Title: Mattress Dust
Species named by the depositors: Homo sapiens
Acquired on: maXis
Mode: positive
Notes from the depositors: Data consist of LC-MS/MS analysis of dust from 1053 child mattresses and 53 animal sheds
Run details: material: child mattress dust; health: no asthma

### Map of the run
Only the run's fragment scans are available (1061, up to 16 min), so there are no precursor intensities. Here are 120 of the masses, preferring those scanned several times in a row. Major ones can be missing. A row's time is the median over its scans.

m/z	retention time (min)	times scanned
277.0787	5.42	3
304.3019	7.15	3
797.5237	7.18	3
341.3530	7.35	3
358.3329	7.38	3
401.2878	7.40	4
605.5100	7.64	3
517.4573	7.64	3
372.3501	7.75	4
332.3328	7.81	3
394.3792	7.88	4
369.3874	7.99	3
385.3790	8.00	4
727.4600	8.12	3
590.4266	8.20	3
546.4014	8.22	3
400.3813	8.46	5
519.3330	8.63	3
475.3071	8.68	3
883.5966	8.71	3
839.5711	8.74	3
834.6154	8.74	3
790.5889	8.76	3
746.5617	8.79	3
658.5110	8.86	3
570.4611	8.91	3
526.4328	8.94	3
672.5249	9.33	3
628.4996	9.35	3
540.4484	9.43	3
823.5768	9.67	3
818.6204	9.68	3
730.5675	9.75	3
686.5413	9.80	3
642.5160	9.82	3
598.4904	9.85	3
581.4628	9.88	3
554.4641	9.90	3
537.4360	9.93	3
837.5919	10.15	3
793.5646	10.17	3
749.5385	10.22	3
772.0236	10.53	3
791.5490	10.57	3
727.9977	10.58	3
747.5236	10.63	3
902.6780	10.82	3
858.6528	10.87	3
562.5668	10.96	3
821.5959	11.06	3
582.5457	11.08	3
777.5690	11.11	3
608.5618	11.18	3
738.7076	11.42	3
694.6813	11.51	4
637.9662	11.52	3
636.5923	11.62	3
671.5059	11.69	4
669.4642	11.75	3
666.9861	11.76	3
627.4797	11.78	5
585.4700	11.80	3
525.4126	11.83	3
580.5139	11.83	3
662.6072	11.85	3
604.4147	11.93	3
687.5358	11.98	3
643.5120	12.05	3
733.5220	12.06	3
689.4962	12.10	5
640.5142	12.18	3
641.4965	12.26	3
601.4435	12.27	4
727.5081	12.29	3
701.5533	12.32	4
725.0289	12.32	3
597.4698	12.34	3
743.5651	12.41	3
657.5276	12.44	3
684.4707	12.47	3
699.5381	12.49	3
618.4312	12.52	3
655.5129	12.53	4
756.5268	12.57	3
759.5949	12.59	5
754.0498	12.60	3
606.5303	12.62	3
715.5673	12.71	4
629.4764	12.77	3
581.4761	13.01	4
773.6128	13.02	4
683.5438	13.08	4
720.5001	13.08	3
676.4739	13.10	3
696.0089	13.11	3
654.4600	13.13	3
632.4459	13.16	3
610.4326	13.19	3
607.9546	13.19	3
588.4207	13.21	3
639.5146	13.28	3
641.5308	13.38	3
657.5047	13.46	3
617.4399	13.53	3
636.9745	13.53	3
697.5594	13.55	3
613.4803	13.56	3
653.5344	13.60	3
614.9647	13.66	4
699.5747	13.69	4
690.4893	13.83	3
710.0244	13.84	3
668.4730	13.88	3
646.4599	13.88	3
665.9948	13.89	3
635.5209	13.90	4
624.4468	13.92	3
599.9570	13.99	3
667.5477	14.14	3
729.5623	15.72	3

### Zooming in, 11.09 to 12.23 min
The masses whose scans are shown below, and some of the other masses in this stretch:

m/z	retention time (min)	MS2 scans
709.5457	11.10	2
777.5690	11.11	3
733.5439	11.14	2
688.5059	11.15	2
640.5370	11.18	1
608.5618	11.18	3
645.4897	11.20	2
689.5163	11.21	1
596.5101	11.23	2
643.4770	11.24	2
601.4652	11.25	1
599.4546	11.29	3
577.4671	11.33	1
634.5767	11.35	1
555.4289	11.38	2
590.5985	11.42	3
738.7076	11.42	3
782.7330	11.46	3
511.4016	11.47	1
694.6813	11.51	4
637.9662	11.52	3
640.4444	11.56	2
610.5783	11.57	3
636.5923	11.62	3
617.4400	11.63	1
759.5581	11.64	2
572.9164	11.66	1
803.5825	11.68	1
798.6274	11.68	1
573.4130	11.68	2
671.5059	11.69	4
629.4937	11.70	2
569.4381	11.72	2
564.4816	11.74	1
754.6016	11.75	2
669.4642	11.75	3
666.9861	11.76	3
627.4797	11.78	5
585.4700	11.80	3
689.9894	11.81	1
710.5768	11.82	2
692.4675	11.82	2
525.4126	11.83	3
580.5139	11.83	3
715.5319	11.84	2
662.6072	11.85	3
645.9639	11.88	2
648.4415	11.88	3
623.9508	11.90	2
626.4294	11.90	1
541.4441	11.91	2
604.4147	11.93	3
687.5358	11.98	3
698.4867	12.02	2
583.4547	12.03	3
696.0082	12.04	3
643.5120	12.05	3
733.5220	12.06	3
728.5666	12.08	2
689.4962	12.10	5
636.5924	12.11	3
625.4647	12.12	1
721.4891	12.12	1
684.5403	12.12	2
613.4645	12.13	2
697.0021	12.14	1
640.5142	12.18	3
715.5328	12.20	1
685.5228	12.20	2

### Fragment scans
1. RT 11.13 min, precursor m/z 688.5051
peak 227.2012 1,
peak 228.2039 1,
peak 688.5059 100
Ion formula probably C37H70NO10+.
Fragment ions: 227.2012 C14H27O2+ | 688.5059 precursor

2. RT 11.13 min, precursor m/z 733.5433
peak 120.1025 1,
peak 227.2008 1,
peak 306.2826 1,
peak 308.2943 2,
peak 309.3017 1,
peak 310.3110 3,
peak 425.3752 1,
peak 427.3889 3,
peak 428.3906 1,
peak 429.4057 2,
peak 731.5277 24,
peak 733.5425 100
Ion formula probably C38H78NaO11+. This ion alone may not settle the call.

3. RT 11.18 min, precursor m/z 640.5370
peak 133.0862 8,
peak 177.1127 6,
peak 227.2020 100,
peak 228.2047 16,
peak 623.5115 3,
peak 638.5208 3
Tentatively CCCCCCCCCCCCCCCCCCOCCOCCOCCOCCOCCOCCOCCOCCO or a related isomer (C34H70O9, [M+NH4]+). Class: Organooxygen compounds.
Fragment ions: 227.2020 C14H27O2+
Candidates for C34H70O9 [M+NH4]+, with the chance of each: CCCCCCCCCCCCCCCCCCOCCOCCOCCOCCOCCOCCOCCOCCO: 39% | other: 61%

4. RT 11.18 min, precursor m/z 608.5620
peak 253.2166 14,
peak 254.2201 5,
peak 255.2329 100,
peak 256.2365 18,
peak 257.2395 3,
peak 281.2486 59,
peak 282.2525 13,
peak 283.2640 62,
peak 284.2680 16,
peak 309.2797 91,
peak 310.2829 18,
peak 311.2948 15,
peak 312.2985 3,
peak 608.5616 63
Ion formula probably C38H74NO4+.
Fragment ions: 253.2166 C16H29O2+ | 255.2329 C16H31O2+ | 281.2486 C18H33O2+ | 283.2640 C18H35O2+ | 309.2797 C20H37O2+ | 311.2948 C20H39O2+ | 608.5616 precursor
Candidates for C38H74NO4 [M]+, with the chance of each: CCCCCCCCC=CCCCCCCCC(=O)OCC[N+](C)(C)CCOC(=O)CCCCCCCCCCCCC (in silico): 20% | other: 80%

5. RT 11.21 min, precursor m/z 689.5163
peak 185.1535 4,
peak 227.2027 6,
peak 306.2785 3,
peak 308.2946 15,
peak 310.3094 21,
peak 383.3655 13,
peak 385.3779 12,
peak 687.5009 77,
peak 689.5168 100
Composition C36H74NaO10+; not identified further. This ion alone may not settle the call.

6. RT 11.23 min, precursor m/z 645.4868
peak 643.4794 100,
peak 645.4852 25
Elutes with scan 3, and the two masses fit one molecule, C34H70O9, as [M+NH4]+ there and [M+Na]+ here. That would make the ion C34H70NaO9+.

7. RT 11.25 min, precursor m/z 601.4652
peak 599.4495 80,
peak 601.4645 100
Composition C32H66NaO8+; not identified further. This ion alone may not settle the call.

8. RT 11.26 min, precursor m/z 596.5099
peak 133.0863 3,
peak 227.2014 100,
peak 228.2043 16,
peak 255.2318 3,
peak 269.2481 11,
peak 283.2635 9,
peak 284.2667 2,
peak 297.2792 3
Likely formula C32H66O8 ([M+NH4]+, ion C32H70NO8+). A better scan would help confirm this.
Fragment ions: 227.2014 C14H27O2+ | 269.2481 C17H33O2+ | 283.2635 C18H35O2+
Candidates for C32H66O8 [M+NH4]+, with the chance of each: CCCCCCCCCCCCCCCCCCOCCOCCOCCOCCOCCOCCOCCO: 47% | other: 53%

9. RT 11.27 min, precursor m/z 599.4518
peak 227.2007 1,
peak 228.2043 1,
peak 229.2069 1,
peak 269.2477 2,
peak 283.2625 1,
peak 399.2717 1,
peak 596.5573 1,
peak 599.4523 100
Ion formula probably C32H64NaO8+. This ion alone may not settle the call.
Fragment ions: 227.2007 C14H27O2+ | 269.2477 C17H33O2+ | 283.2625 C18H35O2+ | 399.2717 C20H40NaO6+ | 599.4523 precursor

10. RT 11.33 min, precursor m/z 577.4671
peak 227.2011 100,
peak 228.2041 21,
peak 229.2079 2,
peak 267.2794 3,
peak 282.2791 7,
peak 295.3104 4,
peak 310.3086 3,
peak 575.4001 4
Ion formula probably C32H65O8+.
Fragment ions: 227.2011 C14H27O2+
Candidates for C32H64O8 [M+H]+, with the chance of each: CCCCCCCCCCCC(=O)OCCOCCOCCOCCOCCOCCOCCCCCCCC: 13% | other: 87%

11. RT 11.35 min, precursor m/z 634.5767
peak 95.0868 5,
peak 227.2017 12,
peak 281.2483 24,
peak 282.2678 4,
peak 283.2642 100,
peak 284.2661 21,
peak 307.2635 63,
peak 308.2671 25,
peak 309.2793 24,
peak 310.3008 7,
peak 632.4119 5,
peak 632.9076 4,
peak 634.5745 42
Likely formula C40H76NO4 ([M]+, ion C40H76NO4+).
Fragment ions: 95.0868 C7H11+ | 227.2017 C14H27O2+ | 281.2483 C18H33O2+ | 283.2642 C18H35O2+ | 307.2635 C20H35O2+ | 309.2793 C20H37O2+ | 634.5745 precursor
Candidates for C40H76NO4 [M]+, with the chance of each: CCCCCC=CCC=CCCCCCCCC(=O)OCC[N+](C)(C)CCOC(=O)CCCCCCCCCCCCCCC (in silico): 20% | other: 80%

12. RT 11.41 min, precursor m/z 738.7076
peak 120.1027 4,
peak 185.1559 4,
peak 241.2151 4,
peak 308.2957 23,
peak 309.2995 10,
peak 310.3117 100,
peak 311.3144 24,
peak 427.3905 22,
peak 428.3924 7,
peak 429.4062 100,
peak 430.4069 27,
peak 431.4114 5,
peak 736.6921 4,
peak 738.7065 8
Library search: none. Ranked ion formulas (unconfirmed): C50H92NO2+, score 0.49.

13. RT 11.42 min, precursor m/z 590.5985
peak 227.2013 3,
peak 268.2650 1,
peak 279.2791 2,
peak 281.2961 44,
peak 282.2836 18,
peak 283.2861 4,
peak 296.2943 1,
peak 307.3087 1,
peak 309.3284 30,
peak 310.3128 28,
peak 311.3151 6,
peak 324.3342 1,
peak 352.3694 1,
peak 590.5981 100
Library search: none. Ranked ion formulas (unconfirmed): C38H76N3O+, score 0.60. The first would be C38H75N3O as [M+H]+. Assuming C38H76N3O+: peaks explained: 310.3128 C20H40NO+, 309.3284 C20H41N2+, 281.2961 C18H37N2+, 279.2791 C18H35N2+.

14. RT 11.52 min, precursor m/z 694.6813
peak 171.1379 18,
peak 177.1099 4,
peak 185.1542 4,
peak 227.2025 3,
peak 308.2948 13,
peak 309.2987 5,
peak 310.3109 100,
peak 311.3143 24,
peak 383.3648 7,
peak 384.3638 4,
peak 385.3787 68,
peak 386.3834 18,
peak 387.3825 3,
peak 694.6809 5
Likely formula C43H88N3O3 ([M]+, ion C43H88N3O3+).
Fragment ions: 171.1379 C10H19O2+ | 185.1542 C11H21O2+ | 308.2948 C20H38NO+ | 310.3109 C20H40NO+ | 383.3648 C23H47N2O2+ | 385.3787 C23H49N2O2+ | 694.6809 precursor

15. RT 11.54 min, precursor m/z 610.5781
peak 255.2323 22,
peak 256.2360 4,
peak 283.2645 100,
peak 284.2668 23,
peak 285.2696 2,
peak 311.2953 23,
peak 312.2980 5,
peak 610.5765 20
Ion formula probably C38H76NO4+.
Fragment ions: 255.2323 C16H31O2+ | 283.2645 C18H35O2+ | 311.2953 C20H39O2+ | 610.5765 precursor
Candidates for C38H76NO4 [M]+, with the chance of each: bis(2-hexadecanoyloxyethyl)-dimethylazanium, CCCCCCCCCCCCCCCC(=O)OCC[N+](C)(C)CCOC(=O)CCCCCCCCCCCCCCC: 36% | other: 64%

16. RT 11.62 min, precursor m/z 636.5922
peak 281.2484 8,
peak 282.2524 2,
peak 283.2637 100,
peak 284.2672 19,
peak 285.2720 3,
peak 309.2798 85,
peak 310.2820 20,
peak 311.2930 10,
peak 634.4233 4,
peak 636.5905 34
Likely formula C40H78NO4 ([M]+, ion C40H78NO4+). Class: Fatty Acyls.
Fragment ions: 281.2484 C18H33O2+ | 283.2637 C18H35O2+ | 309.2798 C20H37O2+ | 311.2930 C20H39O2+ | 636.5905 precursor
Candidates for C40H78NO4 [M]+, with the chance of each: CCCCCCCCC=CCCCCCCCC(=O)OCC[N+](C)(C)CCOC(=O)CCCCCCCCCCCCCCC (in silico): 21% | other: 79%

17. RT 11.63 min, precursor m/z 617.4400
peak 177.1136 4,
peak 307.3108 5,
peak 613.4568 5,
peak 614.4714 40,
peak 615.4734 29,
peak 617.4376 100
Ion formula probably C32H66KO8+. This ion alone may not settle the call.

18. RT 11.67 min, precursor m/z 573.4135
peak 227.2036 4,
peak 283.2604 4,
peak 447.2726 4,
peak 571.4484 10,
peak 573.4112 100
Ion formula probably C30H62KO7+. This ion alone may not settle the call.

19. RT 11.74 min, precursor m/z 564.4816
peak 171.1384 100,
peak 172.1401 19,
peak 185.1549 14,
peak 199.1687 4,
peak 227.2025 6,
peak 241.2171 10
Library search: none. Ranked ion formulas (unconfirmed): C31H66NO7+, score 0.38; C38H62NO2+, score 0.18.

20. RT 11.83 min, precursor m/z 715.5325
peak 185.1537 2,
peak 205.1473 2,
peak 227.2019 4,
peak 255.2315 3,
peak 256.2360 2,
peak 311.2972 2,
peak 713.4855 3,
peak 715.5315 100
Likely formula C38H76O10 ([M+Na]+, ion C38H76NaO10+). This ion alone may not settle the call.
Fragment ions: 185.1537 C11H21O2+ | 227.2019 C14H27O2+ | 255.2315 C16H31O2+ | 311.2972 C20H39O2+ | 715.5315 precursor

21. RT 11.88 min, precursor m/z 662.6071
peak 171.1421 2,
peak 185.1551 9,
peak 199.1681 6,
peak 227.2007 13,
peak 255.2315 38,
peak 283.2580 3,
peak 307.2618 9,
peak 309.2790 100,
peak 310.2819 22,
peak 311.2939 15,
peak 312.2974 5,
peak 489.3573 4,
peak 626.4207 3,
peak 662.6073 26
Tentatively dimethyl-bis[2-[(Z)-octadec-9-enoyl]oxyethyl]azanium, CCCCCCCCC=CCCCCCCCC(=O)OCC[N+](C)(C)CCOC(=O)CCCCCCCC=CCCCCCCCC or a related isomer (C42H80NO4, [M]+).
Fragment ions: 185.1551 C11H21O2+ | 199.1681 C12H23O2+ | 227.2007 C14H27O2+ | 255.2315 C16H31O2+ | 307.2618 C20H35O2+ | 309.2790 C20H37O2+ | 311.2939 C20H39O2+ | 662.6073 precursor

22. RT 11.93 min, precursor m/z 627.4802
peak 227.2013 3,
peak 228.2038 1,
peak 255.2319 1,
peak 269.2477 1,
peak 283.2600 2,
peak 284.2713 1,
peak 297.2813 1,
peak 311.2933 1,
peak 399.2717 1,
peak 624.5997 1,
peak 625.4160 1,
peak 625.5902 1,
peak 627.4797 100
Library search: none. Ranked ion formulas (unconfirmed): C36H67O8+, score 0.32; C43H63O3+, score 0.14; C34H68NaO8+, score 0.13.

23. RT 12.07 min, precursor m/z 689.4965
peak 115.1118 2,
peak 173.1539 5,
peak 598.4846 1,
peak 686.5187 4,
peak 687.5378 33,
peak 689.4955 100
Ion formula probably C39H70NaO8+. This ion alone may not settle the call.

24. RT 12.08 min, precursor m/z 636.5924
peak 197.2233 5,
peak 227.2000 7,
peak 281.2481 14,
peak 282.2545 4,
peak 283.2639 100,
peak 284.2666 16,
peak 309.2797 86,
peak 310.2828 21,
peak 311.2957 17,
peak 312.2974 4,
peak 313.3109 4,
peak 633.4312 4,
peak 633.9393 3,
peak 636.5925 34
Likely formula C40H78NO4 ([M]+, ion C40H78NO4+). Class: Fatty Acyls.
Fragment ions: 227.2000 C14H27O2+ | 281.2481 C18H33O2+ | 283.2639 C18H35O2+ | 309.2797 C20H37O2+ | 311.2957 C20H39O2+ | 313.3109 C20H41O2+ | 636.5925 precursor
Candidates for C40H78NO4 [M]+, with the chance of each: CCCCCCCCC=CCCCCCCCC(=O)OCC[N+](C)(C)CCOC(=O)CCCCCCCCCCCCCCC (in silico): 21% | other: 79%

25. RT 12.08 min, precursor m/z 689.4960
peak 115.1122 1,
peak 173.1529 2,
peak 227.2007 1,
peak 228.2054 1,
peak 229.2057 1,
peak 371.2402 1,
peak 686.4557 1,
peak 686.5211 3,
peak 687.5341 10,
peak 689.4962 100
Ion formula probably C39H70NaO8+. This ion alone may not settle the call.

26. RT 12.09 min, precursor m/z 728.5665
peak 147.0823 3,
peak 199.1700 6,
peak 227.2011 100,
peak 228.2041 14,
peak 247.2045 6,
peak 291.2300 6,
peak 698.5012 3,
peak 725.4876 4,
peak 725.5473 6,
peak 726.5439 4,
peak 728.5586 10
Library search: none. Ranked ion formulas (unconfirmed): C41H78NO9+, score 0.40.

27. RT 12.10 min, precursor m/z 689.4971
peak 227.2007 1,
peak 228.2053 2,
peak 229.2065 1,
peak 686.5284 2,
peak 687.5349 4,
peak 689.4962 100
Ion formula probably C39H70NaO8+. This ion alone may not settle the call.

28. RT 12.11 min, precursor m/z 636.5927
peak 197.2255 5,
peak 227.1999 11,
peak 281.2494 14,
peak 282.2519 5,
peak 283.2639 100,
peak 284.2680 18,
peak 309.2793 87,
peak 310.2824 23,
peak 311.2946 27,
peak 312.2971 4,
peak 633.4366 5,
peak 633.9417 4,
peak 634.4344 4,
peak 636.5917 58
Likely formula C40H78NO4 ([M]+, ion C40H78NO4+).
Fragment ions: 197.2255 C14H29+ | 227.1999 C14H27O2+ | 281.2494 C18H33O2+ | 283.2639 C18H35O2+ | 309.2793 C20H37O2+ | 311.2946 C20H39O2+ | 636.5917 precursor
Candidates for C40H78NO4 [M]+, with the chance of each: CCCCCCCCC=CCCCCCCCC(=O)OCC[N+](C)(C)CCOC(=O)CCCCCCCCCCCCCCC (in silico): 21% | other: 79%

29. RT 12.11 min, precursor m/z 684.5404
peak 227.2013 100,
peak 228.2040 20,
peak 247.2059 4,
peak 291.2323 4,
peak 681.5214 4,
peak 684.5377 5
Tentatively CCCCCCCCCCCC(=O)OCCOCCOCCOCCOCCOCCOc1ccc(CCCCCCCCC)cc1 or a related isomer (C39H70O8, [M+NH4]+).
Fragment ions: 227.2013 C14H27O2+ | 684.5377 precursor

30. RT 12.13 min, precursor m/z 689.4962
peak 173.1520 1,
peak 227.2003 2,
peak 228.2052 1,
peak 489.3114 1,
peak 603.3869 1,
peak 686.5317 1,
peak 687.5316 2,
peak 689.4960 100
Appears at about the same time as scan 29, and together they fit one molecule, C39H70O8, as [M+NH4]+ there and [M+Na]+ here. The ion is then C39H70NaO8+.

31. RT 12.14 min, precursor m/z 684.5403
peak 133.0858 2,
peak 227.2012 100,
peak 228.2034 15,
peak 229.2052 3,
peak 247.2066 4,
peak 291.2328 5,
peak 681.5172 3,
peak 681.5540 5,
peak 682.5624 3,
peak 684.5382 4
Tentatively CCCCCCCCCCCC(=O)OCCOCCOCCOCCOCCOCCOc1ccc(CCCCCCCCC)cc1 or a related isomer (C39H70O8, [M+NH4]+). Class: Benzene and substituted derivatives.
Fragment ions: 227.2012 C14H27O2+ | 291.2328 C19H31O2+ | 684.5382 precursor

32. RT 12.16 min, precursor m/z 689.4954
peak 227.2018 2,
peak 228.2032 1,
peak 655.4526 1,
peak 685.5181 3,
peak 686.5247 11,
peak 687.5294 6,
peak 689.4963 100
Appears at about the same time as scan 29, and the two masses fit one molecule, C39H70O8, as [M+NH4]+ there and [M+Na]+ here. So this ion is probably C39H70NaO8+.

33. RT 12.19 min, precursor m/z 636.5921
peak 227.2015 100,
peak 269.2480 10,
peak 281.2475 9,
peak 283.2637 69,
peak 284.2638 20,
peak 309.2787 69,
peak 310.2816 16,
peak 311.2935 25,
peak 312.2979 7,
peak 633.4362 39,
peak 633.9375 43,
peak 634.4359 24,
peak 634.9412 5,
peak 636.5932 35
Likely formula C40H78NO4 ([M]+, ion C40H78NO4+). A better scan would help confirm this.
Fragment ions: 227.2015 C14H27O2+ | 269.2480 C17H33O2+ | 281.2475 C18H33O2+ | 283.2637 C18H35O2+ | 309.2787 C20H37O2+ | 311.2935 C20H39O2+ | 636.5932 precursor
Candidates for C40H78NO4 [M]+, with the chance of each: CCCCCCCCC=CCCCCCCCC(=O)OCC[N+](C)(C)CCOC(=O)CCCCCCCCCCCCCCC (in silico): 17% | other: 83%

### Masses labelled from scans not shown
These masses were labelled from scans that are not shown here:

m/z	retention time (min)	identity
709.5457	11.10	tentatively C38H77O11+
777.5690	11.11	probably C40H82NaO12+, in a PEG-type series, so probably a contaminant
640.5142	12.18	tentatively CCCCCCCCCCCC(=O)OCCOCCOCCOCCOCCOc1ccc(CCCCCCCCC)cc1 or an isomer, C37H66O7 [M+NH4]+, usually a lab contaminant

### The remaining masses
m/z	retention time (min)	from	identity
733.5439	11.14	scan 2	tentatively C38H78NaO11+, in a PEG-type series, so probably a contaminant
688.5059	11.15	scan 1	tentatively C37H70NO10+
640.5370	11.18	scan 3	tentatively CCCCCCCCCCCCCCCCCCOCCOCCOCCOCCOCCOCCOCCOCCO or an isomer, C34H70O9 [M+NH4]+, usually a lab contaminant
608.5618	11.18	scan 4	tentatively C38H74NO4+
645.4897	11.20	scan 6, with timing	probably [M+Na]+ of the molecule that gives 640.5370 (tentatively CCCCCCCCCCCCCCCCCCOCCOCCOCCOCCOCCOCCOCCOCCO or an isomer), usually a lab contaminant
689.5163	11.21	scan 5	probably C36H74NaO10+, in a PEG-type series, so probably a contaminant
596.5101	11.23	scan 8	probably C32H66O8 [M+NH4]+
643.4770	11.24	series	probably a PEG-type polymer or detergent, in a series with steps of C2H4O
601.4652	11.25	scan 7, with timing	probably [M+Na]+ of the molecule that gives 596.5101 (C32H66O8)
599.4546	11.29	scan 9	tentatively C32H64NaO8+, in a PEG-type series, so probably a contaminant
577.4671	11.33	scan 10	tentatively C32H65O8+
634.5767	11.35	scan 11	probably C40H76NO4 [M]+
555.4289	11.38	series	probably a PEG-type polymer or detergent, in a series with steps of C2H4O
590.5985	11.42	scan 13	unassigned
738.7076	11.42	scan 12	unassigned
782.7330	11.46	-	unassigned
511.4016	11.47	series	probably a PEG-type polymer or detergent, in a series with steps of C2H4O
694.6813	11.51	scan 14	probably C43H88N3O3 [M]+
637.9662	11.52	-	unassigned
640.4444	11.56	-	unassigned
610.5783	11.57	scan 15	tentatively C38H76NO4+
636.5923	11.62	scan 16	probably C40H78NO4 [M]+
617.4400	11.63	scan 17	tentatively C32H66KO8+
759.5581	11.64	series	probably a PEG-type polymer or detergent, in a series with steps of C2H4O
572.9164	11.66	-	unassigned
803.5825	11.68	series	probably a PEG-type polymer or detergent, in a series with steps of C2H4O
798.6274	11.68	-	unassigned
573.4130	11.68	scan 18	tentatively C30H62KO7+
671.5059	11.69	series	probably a PEG-type polymer or detergent, in a series with steps of C2H4O
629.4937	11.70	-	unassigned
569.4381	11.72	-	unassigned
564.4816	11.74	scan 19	unassigned
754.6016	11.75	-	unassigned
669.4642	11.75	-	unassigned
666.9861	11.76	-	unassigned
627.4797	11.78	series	probably a PEG-type polymer or detergent, in a series with steps of C2H4O
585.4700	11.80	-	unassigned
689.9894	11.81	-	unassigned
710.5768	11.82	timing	probably [M+NH4]+ of the molecule that gives 715.5319 (C38H76O10), in a PEG-type series, so probably a contaminant
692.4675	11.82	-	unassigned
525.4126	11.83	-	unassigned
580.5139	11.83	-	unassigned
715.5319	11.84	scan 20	probably C38H76O10 [M+Na]+, in a PEG-type series, so probably a contaminant
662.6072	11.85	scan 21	tentatively dimethyl-bis[2-[(Z)-octadec-9-enoyl]oxyethyl]azanium or an isomer, C42H80NO4 [M]+, usually a lab contaminant
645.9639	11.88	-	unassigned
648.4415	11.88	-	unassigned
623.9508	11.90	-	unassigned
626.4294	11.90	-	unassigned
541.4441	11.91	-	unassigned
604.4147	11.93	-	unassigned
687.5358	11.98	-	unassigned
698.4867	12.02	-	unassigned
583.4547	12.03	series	probably a PEG-type polymer or detergent, in a series with steps of C2H4O
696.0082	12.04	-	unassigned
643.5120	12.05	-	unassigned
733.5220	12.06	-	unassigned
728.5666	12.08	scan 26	unassigned
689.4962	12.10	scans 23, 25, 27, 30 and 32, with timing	probably [M+Na]+ of the molecule that gives 684.5403 (C39H70O8), usually a lab contaminant
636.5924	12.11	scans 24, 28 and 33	probably C40H78NO4 [M]+
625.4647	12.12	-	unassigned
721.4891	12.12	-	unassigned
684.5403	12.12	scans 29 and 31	tentatively CCCCCCCCCCCC(=O)OCCOCCOCCOCCOCCOCCOc1ccc(CCCCCCCCC)cc1 or an isomer, C39H70O8 [M+NH4]+, usually a lab contaminant
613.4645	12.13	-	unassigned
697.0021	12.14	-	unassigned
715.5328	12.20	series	probably a PEG-type polymer or detergent, in a series with steps of C2H4O
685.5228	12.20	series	probably a PEG-type polymer or detergent, in a series with steps of C2H4O

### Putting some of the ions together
- At 11.18 min, 2 masses probably come from one molecule, tentatively CCCCCCCCCCCCCCCCCCOCCOCCOCCOCCOCCOCCOCCOCCO or an isomer (C34H70O9), usually a lab contaminant: 640.5370 [M+NH4]+ and 645.4897 [M+Na]+.
- At 11.23 min, 2 masses probably come from one molecule, C32H66O8: 596.5101 [M+NH4]+ and 601.4652 [M+Na]+.
- At 11.84 min, 2 masses probably come from one molecule, C38H76O10, in a PEG-type series, so probably a contaminant: 715.5319 [M+Na]+ and 710.5768 [M+NH4]+.
- At 12.12 min, 2 masses probably come from one molecule, tentatively CCCCCCCCCCCC(=O)OCCOCCOCCOCCOCCOCCOc1ccc(CCCCCCCCC)cc1 or an isomer (C39H70O8), usually a lab contaminant: 684.5403 [M+NH4]+ and 689.4962 [M+Na]+.